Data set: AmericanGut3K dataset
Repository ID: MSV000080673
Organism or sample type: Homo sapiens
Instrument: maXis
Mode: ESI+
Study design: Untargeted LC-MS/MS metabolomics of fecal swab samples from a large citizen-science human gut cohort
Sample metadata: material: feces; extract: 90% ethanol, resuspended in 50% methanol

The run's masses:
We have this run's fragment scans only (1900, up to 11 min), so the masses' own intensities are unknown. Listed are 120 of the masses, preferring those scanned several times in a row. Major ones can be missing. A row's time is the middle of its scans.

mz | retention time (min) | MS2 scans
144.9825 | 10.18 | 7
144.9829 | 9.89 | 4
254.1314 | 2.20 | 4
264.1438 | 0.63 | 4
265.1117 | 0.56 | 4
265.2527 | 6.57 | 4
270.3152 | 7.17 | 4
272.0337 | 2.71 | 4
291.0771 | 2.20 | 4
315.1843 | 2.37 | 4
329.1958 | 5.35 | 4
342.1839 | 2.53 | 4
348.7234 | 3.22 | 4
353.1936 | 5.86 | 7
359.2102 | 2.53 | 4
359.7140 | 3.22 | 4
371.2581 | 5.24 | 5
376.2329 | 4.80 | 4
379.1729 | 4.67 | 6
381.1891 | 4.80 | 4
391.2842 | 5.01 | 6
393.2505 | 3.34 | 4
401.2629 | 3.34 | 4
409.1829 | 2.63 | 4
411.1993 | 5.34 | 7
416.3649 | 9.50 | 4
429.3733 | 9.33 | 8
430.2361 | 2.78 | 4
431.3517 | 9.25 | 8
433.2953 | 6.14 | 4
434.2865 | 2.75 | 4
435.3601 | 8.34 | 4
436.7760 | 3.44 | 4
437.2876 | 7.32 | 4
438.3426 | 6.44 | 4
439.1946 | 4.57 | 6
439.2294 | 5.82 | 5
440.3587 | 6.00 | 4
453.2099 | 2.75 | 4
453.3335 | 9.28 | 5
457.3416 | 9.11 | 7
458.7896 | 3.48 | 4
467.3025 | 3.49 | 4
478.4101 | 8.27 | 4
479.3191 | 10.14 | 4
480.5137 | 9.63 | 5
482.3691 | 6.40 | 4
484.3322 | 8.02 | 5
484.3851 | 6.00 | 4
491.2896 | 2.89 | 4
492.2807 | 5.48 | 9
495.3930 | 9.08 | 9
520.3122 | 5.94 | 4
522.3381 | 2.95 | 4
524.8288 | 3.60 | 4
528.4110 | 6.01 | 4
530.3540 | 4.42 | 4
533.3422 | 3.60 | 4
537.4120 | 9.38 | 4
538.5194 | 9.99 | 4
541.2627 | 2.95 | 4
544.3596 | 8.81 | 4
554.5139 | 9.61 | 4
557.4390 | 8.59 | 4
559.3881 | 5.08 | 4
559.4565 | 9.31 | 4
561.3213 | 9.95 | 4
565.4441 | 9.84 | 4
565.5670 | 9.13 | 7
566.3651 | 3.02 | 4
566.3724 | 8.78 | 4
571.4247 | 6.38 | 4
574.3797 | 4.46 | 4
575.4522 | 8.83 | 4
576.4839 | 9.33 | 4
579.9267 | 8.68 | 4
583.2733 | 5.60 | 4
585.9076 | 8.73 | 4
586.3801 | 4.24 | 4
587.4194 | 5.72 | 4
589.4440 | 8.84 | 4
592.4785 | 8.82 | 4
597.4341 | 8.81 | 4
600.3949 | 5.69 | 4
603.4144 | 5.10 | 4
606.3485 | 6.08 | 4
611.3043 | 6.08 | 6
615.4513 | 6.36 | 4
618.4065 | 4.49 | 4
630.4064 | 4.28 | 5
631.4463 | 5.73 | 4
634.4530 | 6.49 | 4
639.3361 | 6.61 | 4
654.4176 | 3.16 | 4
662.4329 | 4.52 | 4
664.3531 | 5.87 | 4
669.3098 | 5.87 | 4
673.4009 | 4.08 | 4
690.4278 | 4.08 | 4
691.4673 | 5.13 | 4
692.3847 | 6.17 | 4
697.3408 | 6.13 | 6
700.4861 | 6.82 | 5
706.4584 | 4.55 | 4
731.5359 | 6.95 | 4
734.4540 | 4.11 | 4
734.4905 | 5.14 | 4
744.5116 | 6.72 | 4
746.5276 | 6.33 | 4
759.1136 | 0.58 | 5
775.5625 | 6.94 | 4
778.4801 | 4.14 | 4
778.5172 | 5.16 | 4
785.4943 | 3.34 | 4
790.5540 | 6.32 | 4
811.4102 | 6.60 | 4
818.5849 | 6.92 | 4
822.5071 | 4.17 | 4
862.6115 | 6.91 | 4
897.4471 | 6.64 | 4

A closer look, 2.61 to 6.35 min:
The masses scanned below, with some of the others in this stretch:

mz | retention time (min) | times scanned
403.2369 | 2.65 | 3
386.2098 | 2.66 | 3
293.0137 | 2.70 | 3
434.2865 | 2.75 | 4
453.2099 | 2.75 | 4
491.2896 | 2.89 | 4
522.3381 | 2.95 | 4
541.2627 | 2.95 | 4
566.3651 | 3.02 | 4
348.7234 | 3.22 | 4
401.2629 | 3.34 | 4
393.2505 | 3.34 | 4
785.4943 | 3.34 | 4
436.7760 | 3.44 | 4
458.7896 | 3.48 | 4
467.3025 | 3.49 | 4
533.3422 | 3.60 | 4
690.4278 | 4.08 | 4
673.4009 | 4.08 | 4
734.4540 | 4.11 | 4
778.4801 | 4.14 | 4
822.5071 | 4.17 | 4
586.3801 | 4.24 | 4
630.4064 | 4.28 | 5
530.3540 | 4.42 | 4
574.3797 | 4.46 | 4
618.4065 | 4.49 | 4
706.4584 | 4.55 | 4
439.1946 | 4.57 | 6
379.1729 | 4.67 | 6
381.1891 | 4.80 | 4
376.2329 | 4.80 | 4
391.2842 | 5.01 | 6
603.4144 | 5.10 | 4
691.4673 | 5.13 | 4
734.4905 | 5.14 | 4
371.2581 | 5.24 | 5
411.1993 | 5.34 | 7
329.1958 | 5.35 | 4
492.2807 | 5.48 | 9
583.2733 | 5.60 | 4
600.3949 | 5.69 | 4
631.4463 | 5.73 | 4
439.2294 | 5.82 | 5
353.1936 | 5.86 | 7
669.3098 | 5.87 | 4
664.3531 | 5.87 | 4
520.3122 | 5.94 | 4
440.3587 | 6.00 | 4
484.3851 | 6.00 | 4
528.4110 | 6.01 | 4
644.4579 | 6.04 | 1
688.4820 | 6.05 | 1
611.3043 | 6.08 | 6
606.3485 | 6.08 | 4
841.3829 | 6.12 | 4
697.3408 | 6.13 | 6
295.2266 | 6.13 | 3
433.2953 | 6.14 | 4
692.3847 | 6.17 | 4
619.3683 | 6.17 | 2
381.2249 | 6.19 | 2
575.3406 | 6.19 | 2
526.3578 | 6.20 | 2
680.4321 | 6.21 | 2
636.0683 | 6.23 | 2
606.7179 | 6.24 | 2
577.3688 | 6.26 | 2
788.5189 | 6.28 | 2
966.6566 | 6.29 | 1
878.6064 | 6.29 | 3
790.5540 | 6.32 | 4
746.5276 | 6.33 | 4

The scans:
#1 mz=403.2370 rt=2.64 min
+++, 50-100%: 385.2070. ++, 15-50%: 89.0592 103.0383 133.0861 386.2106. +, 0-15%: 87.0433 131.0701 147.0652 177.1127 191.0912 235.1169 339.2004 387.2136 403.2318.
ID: Likely magnesium adduct ion: MgC14H36N4O6Na+.

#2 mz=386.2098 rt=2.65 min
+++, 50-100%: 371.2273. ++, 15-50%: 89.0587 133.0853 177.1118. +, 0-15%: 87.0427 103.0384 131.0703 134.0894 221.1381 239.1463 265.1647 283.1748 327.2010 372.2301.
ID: Likely magnesium adduct ion: MgC13H34N2O9+.

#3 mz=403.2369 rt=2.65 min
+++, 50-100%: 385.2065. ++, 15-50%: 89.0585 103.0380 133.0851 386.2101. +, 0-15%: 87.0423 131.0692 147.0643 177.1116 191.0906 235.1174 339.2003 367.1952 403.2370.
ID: Likely magnesium adduct ion: MgC14H36N4O6Na+.

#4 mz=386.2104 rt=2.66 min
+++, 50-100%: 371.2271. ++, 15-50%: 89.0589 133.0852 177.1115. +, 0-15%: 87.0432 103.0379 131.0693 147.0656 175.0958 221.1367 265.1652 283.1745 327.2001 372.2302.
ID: Likely magnesium adduct ion: MgC13H34N2O9+. This scan alone may not settle the call.

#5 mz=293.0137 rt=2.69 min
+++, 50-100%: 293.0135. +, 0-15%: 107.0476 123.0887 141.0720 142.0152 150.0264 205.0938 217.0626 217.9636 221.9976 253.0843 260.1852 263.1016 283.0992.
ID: Best ion formula, uncertain: C9H10N4NaO2S2+. This ion alone may not settle the call.

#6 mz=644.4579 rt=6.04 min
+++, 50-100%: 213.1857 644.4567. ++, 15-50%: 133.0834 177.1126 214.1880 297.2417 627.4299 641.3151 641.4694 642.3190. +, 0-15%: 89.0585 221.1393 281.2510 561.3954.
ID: Likely formula C31H62O12 ([M+NH4]+, ion C31H66NO12+). Likely class: Fatty Acyls.
Candidates for C31H62O12 [M+NH4]+, with the chance of each:
  CCCCCCCCCCC(=O)OCCOCCOCCOCCOCCOCCOCCOCCOCCOCCO (in silico) 19%
  none of these 81%
Fragment ions:
  m/z 644.4567 C31H66NO12+ (precursor)
  m/z 627.4299 C31H63O12+
  m/z 561.3954 C30H57O9+
  m/z 297.2417 C18H33O3+
  m/z 221.1393 C10H21O5+
  m/z 213.1857 C13H25O2+
  m/z 89.0585 C4H9O2+

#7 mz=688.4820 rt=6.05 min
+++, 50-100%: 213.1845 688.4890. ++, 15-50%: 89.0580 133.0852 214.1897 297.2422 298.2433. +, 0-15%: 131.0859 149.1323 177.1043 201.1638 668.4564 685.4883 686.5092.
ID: Low-mass fragments fit 149.1323 C11H17+, 131.0859 C10H11+. No formula scored well. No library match.

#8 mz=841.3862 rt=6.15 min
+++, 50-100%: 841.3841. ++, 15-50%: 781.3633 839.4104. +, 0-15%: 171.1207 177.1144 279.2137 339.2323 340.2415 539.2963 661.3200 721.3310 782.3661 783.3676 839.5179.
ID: Best ion formula, uncertain: C41H54N8NaO10+. This scan alone may not settle the call.
Fragment ions:
  m/z 841.3841 C41H54N8NaO10+ (precursor)
  m/z 781.3633 C39H50N8NaO8+
  m/z 171.1207 C5H16N4NaO+

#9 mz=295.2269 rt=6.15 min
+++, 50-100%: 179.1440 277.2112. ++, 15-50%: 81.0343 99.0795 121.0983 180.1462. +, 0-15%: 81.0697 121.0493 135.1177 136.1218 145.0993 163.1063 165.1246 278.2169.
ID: The ion is C18H31O3+. This scan alone may not settle the call. Some main peaks are unassigned, so the spectrum may be mixed.

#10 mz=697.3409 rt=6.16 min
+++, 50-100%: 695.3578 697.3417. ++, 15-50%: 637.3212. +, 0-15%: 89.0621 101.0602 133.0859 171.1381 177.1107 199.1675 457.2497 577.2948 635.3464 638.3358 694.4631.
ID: Best ion formula, uncertain: C33H54NaO14+. This scan alone may not settle the call.

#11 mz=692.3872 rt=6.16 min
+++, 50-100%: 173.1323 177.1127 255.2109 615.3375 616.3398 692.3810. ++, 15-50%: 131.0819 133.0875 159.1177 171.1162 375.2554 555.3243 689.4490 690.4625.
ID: Best ion formula, uncertain: C33H58NO14+. This scan alone may not settle the call.
Fragment ions:
  m/z 692.3810 C33H58NO14+ (precursor)
  m/z 615.3375 C31H51O12+
  m/z 375.2554 C26H33NO+•
  m/z 255.2109 C19H27+
  m/z 173.1323 C13H17+
  m/z 171.1162 C13H15+
  m/z 133.0875 C9H11N+•

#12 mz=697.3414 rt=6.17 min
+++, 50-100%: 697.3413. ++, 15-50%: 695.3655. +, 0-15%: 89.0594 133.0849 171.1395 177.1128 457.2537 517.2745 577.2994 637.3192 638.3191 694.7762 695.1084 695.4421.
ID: Best ion formula, uncertain: C33H54NaO14+. This scan alone may not settle the call.

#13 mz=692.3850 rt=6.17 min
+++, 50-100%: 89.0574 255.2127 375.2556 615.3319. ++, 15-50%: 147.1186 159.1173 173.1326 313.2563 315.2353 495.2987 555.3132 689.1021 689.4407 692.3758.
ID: Best ion formula, uncertain: C33H58NO14+. This scan alone may not settle the call.

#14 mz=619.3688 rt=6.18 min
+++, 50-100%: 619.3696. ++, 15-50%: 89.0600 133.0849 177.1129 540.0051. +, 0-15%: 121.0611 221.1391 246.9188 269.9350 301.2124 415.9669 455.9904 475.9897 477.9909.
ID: Best ion formula, uncertain: C31H55O12+.

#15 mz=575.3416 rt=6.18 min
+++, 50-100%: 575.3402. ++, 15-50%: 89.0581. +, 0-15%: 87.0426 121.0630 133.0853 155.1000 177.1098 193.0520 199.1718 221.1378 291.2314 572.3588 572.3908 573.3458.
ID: Best ion formula, uncertain: C29H51O11+. This scan alone may not settle the call.

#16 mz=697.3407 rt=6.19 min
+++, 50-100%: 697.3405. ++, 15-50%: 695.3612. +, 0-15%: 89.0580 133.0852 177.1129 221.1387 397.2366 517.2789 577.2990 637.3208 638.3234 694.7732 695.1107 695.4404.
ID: Best ion formula, uncertain: C33H54NaO14+. This scan alone may not settle the call.

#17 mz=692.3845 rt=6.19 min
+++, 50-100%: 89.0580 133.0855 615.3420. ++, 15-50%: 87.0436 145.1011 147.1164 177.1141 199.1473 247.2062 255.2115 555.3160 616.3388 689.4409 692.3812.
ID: Best ion formula, uncertain: C33H58NO14+. This scan alone may not settle the call.
Fragment ions:
  m/z 692.3812 C33H58NO14+ (precursor)
  m/z 555.3160 C29H47O10+
  m/z 255.2115 C19H27+
  m/z 247.2062 C17H27O+
  m/z 199.1473 C15H19+
  m/z 147.1164 C11H15+
  m/z 145.1011 C11H13+
  m/z 133.0855 C6H13O3+
  m/z 87.0436 C4H7O2+

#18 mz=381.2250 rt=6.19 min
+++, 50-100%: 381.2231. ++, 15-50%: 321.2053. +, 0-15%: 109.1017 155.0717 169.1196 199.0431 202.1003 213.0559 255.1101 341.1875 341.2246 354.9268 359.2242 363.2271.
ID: Best ion formula, uncertain: C19H34NaO6+. This scan alone may not settle the call.

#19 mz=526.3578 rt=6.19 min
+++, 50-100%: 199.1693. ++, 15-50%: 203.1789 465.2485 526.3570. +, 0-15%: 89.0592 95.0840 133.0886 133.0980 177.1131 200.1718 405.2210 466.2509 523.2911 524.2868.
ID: Best ion formula, uncertain: C25H52NO10+.
Candidates for C25H48O10 [M+NH4]+, with the chance of each:
  CCCCCCCCCC(=O)OCCOCCOCCOCCOCCOCCOCC(=O)OC 36%
  CCCCCCCCCC(=O)OCCOCCOCCOCCOCCOCCOCCC(=O)O 20%
  none of these 44%
Fragment ions:
  m/z 526.3570 C25H52NO10+ (precursor)
  m/z 203.1789 C15H23+
  m/z 199.1693 C12H23O2+
  m/z 89.0592 C4H9O2+

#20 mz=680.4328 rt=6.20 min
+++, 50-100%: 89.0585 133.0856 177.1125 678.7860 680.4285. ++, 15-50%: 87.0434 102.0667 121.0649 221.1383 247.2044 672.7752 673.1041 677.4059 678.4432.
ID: Low-mass fragments fit 121.0649 C8H9O+, 89.0585 C4H9O2+, 87.0434 C4H7O2+. Possible markers: 89.0585 (polyethylene glycol unit). No formula scored well. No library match.

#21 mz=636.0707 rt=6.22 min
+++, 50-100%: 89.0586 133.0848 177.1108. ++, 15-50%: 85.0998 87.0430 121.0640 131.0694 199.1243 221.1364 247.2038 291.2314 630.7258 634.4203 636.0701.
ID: Low-mass fragments fit 89.0586 C4H9O2+, 87.0430 C4H7O2+. Possible markers: 89.0586 (polyethylene glycol unit). No formula scored well. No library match.

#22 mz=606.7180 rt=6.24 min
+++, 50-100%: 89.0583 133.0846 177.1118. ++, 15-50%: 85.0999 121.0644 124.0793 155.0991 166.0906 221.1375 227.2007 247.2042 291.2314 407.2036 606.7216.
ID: No formula scored well. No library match.

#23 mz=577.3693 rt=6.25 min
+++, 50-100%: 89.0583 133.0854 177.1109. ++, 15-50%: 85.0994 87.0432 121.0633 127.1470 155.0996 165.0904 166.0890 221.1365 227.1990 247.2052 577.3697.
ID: Low-mass fragments fit 127.1470 C9H19+, 87.0432 C4H7O2+. No formula scored well. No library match.

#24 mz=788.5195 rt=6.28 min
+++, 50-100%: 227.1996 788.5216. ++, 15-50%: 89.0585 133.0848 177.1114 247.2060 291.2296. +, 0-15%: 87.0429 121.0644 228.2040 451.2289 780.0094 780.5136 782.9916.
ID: Low-mass fragments fit 89.0585 C4H9O2+, 87.0429 C4H7O2+. Possible markers: 89.0585 (polyethylene glycol unit). No formula scored well. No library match.

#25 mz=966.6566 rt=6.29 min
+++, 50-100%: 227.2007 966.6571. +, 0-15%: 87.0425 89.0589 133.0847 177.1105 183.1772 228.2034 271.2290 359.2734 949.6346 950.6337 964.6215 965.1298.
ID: Likely formula C46H92O19 ([M+NH4]+, ion C46H96NO19+).
Candidates for C46H92O19 [M+NH4]+, with the chance of each:
  CCCCCCCCCCCC(=O)OCCOCCOCCOCCOCCOCCOCCOCCOCCOCCOCCOCCOCCOCCOCCOCCOCCO (in silico) 19%
  none of these 81%
Fragment ions:
  m/z 966.6571 C46H96NO19+ (precursor)
  m/z 227.2007 C14H27O2+
  m/z 133.0847 C6H13O3+
  m/z 89.0589 C4H9O2+

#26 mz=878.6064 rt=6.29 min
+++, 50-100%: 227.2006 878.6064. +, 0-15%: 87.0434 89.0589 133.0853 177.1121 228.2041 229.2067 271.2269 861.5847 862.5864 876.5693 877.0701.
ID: Likely CCCCCCCCCCCC(=O)OCCOCCOCCOCCOCCOCCOCCOCCOCCOCCOCCOCCOCCOCCOCCO or a close isomer (C42H84O17, [M+NH4]+). Likely class: Fatty Acyls.
Fragment ions:
  m/z 878.6064 C42H88NO17+ (precursor)
  m/z 227.2006 C14H27O2+
  m/z 133.0853 C6H13O3+
  m/z 89.0589 C4H9O2+

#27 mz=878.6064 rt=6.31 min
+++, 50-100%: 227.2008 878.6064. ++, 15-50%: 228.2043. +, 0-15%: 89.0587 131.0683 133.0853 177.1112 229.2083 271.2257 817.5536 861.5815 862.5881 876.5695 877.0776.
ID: Likely CCCCCCCCCCCC(=O)OCCOCCOCCOCCOCCOCCOCCOCCOCCOCCOCCOCCOCCOCCOCCO or a close isomer (C42H84O17, [M+NH4]+). Likely class: Fatty Acyls.
Fragment ions:
  m/z 878.6064 C42H88NO17+ (precursor)
  m/z 227.2008 C14H27O2+
  m/z 133.0853 C6H13O3+
  m/z 89.0587 C4H9O2+

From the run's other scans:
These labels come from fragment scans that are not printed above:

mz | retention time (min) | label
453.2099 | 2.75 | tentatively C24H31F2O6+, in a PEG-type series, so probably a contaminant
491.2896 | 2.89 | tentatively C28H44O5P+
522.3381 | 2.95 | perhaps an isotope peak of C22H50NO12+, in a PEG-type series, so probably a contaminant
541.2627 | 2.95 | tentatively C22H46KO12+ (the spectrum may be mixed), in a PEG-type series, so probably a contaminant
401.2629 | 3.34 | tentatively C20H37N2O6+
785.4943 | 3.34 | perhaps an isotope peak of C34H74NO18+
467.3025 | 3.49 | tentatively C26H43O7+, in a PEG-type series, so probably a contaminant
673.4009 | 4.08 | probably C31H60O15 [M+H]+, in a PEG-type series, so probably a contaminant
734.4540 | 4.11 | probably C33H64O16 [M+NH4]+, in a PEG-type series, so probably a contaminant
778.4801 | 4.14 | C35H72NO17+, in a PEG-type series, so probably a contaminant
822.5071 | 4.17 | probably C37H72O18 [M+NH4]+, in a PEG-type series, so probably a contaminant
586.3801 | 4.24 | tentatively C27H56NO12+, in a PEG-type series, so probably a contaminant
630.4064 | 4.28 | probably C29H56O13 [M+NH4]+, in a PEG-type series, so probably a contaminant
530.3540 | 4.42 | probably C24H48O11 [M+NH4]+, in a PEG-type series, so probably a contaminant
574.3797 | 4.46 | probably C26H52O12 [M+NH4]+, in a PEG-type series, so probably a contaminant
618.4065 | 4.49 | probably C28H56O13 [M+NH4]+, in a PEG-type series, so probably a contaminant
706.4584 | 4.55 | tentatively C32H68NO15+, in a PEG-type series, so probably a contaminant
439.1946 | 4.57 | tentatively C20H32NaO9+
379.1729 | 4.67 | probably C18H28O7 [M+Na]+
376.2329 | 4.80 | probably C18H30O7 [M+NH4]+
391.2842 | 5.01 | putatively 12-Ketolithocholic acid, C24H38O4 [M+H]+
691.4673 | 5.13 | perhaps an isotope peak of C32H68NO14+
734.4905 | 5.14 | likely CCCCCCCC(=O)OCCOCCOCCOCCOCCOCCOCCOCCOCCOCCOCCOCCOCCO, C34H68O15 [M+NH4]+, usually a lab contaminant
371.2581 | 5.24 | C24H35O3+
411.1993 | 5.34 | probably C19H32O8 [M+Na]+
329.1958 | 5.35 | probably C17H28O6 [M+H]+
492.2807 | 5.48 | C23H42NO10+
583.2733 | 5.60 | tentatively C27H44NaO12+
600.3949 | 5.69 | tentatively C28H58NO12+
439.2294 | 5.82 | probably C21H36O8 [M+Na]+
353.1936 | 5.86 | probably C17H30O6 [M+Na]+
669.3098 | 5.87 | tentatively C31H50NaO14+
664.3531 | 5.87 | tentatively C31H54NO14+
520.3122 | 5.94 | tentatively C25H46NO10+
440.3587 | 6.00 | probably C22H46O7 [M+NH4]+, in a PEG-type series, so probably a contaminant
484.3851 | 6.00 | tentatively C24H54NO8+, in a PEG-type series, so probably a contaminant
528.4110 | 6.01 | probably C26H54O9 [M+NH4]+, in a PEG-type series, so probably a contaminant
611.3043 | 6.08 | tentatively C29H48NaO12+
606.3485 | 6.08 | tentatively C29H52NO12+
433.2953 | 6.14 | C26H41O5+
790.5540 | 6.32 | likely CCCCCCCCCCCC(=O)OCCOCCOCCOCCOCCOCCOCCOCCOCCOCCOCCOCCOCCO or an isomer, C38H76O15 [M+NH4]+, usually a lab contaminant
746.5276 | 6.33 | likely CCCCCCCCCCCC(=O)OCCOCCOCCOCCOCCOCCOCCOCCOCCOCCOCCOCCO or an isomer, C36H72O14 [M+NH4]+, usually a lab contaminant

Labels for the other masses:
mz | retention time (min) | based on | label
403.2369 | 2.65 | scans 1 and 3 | probably a magnesium adduct ion
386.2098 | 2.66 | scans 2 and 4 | probably a magnesium adduct ion, in a PEG-type series, so probably a contaminant
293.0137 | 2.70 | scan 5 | tentatively C9H10N4NaO2S2+
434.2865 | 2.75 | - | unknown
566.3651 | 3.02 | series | probably an ethoxylated polymer, one of a series with steps of C2H4O
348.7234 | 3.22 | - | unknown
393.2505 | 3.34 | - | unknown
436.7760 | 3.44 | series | probably an ethoxylated polymer, one of a series with steps of C2H4O
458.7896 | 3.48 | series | probably an ethoxylated polymer, one of a series with steps of C2H4O
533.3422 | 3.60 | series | probably an ethoxylated polymer, one of a series with steps of C2H4O
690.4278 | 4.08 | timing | probably [M+NH4]+ of the molecule that gives 673.4009 (C31H60O15), in a PEG-type series, so probably a contaminant
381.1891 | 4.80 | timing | probably [M+Na]+ of the molecule that gives 376.2329 (C18H30O7)
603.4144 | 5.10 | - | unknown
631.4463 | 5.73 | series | probably an ethoxylated polymer, one of a series with steps of C2H4O
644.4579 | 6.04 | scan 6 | probably C31H62O12 [M+NH4]+
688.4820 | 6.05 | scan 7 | unknown
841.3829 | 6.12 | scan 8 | tentatively C41H54N8NaO10+
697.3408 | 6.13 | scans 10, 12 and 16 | tentatively C33H54NaO14+
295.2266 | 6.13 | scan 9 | probably C18H31O3+ (the spectrum may be mixed)
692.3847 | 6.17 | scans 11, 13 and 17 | tentatively C33H58NO14+
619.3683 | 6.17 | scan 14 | tentatively C31H55O12+
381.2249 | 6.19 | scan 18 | tentatively C19H34NaO6+
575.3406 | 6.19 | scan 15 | tentatively C29H51O11+
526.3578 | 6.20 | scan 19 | tentatively C25H52NO10+
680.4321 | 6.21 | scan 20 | unknown
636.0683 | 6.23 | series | probably an ethoxylated polymer, one of a series with steps of C2H4O
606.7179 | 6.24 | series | probably an ethoxylated polymer, one of a series with steps of C2H4O
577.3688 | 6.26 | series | probably an ethoxylated polymer, one of a series with steps of C2H4O
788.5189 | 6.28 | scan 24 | unknown
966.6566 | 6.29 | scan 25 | probably C46H92O19 [M+NH4]+
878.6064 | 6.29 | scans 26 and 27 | likely CCCCCCCCCCCC(=O)OCCOCCOCCOCCOCCOCCOCCOCCOCCOCCOCCOCCOCCOCCOCCO or an isomer, C42H84O17 [M+NH4]+, usually a lab contaminant

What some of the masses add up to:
- At 4.08 min, 2 masses probably come from one molecule, C31H60O15, in a PEG-type series, so probably a contaminant: 673.4009 [M+H]+ and 690.4278 [M+NH4]+.
- At 4.80 min, 2 masses probably come from one molecule, C18H30O7: 376.2329 [M+NH4]+ and 381.1891 [M+Na]+.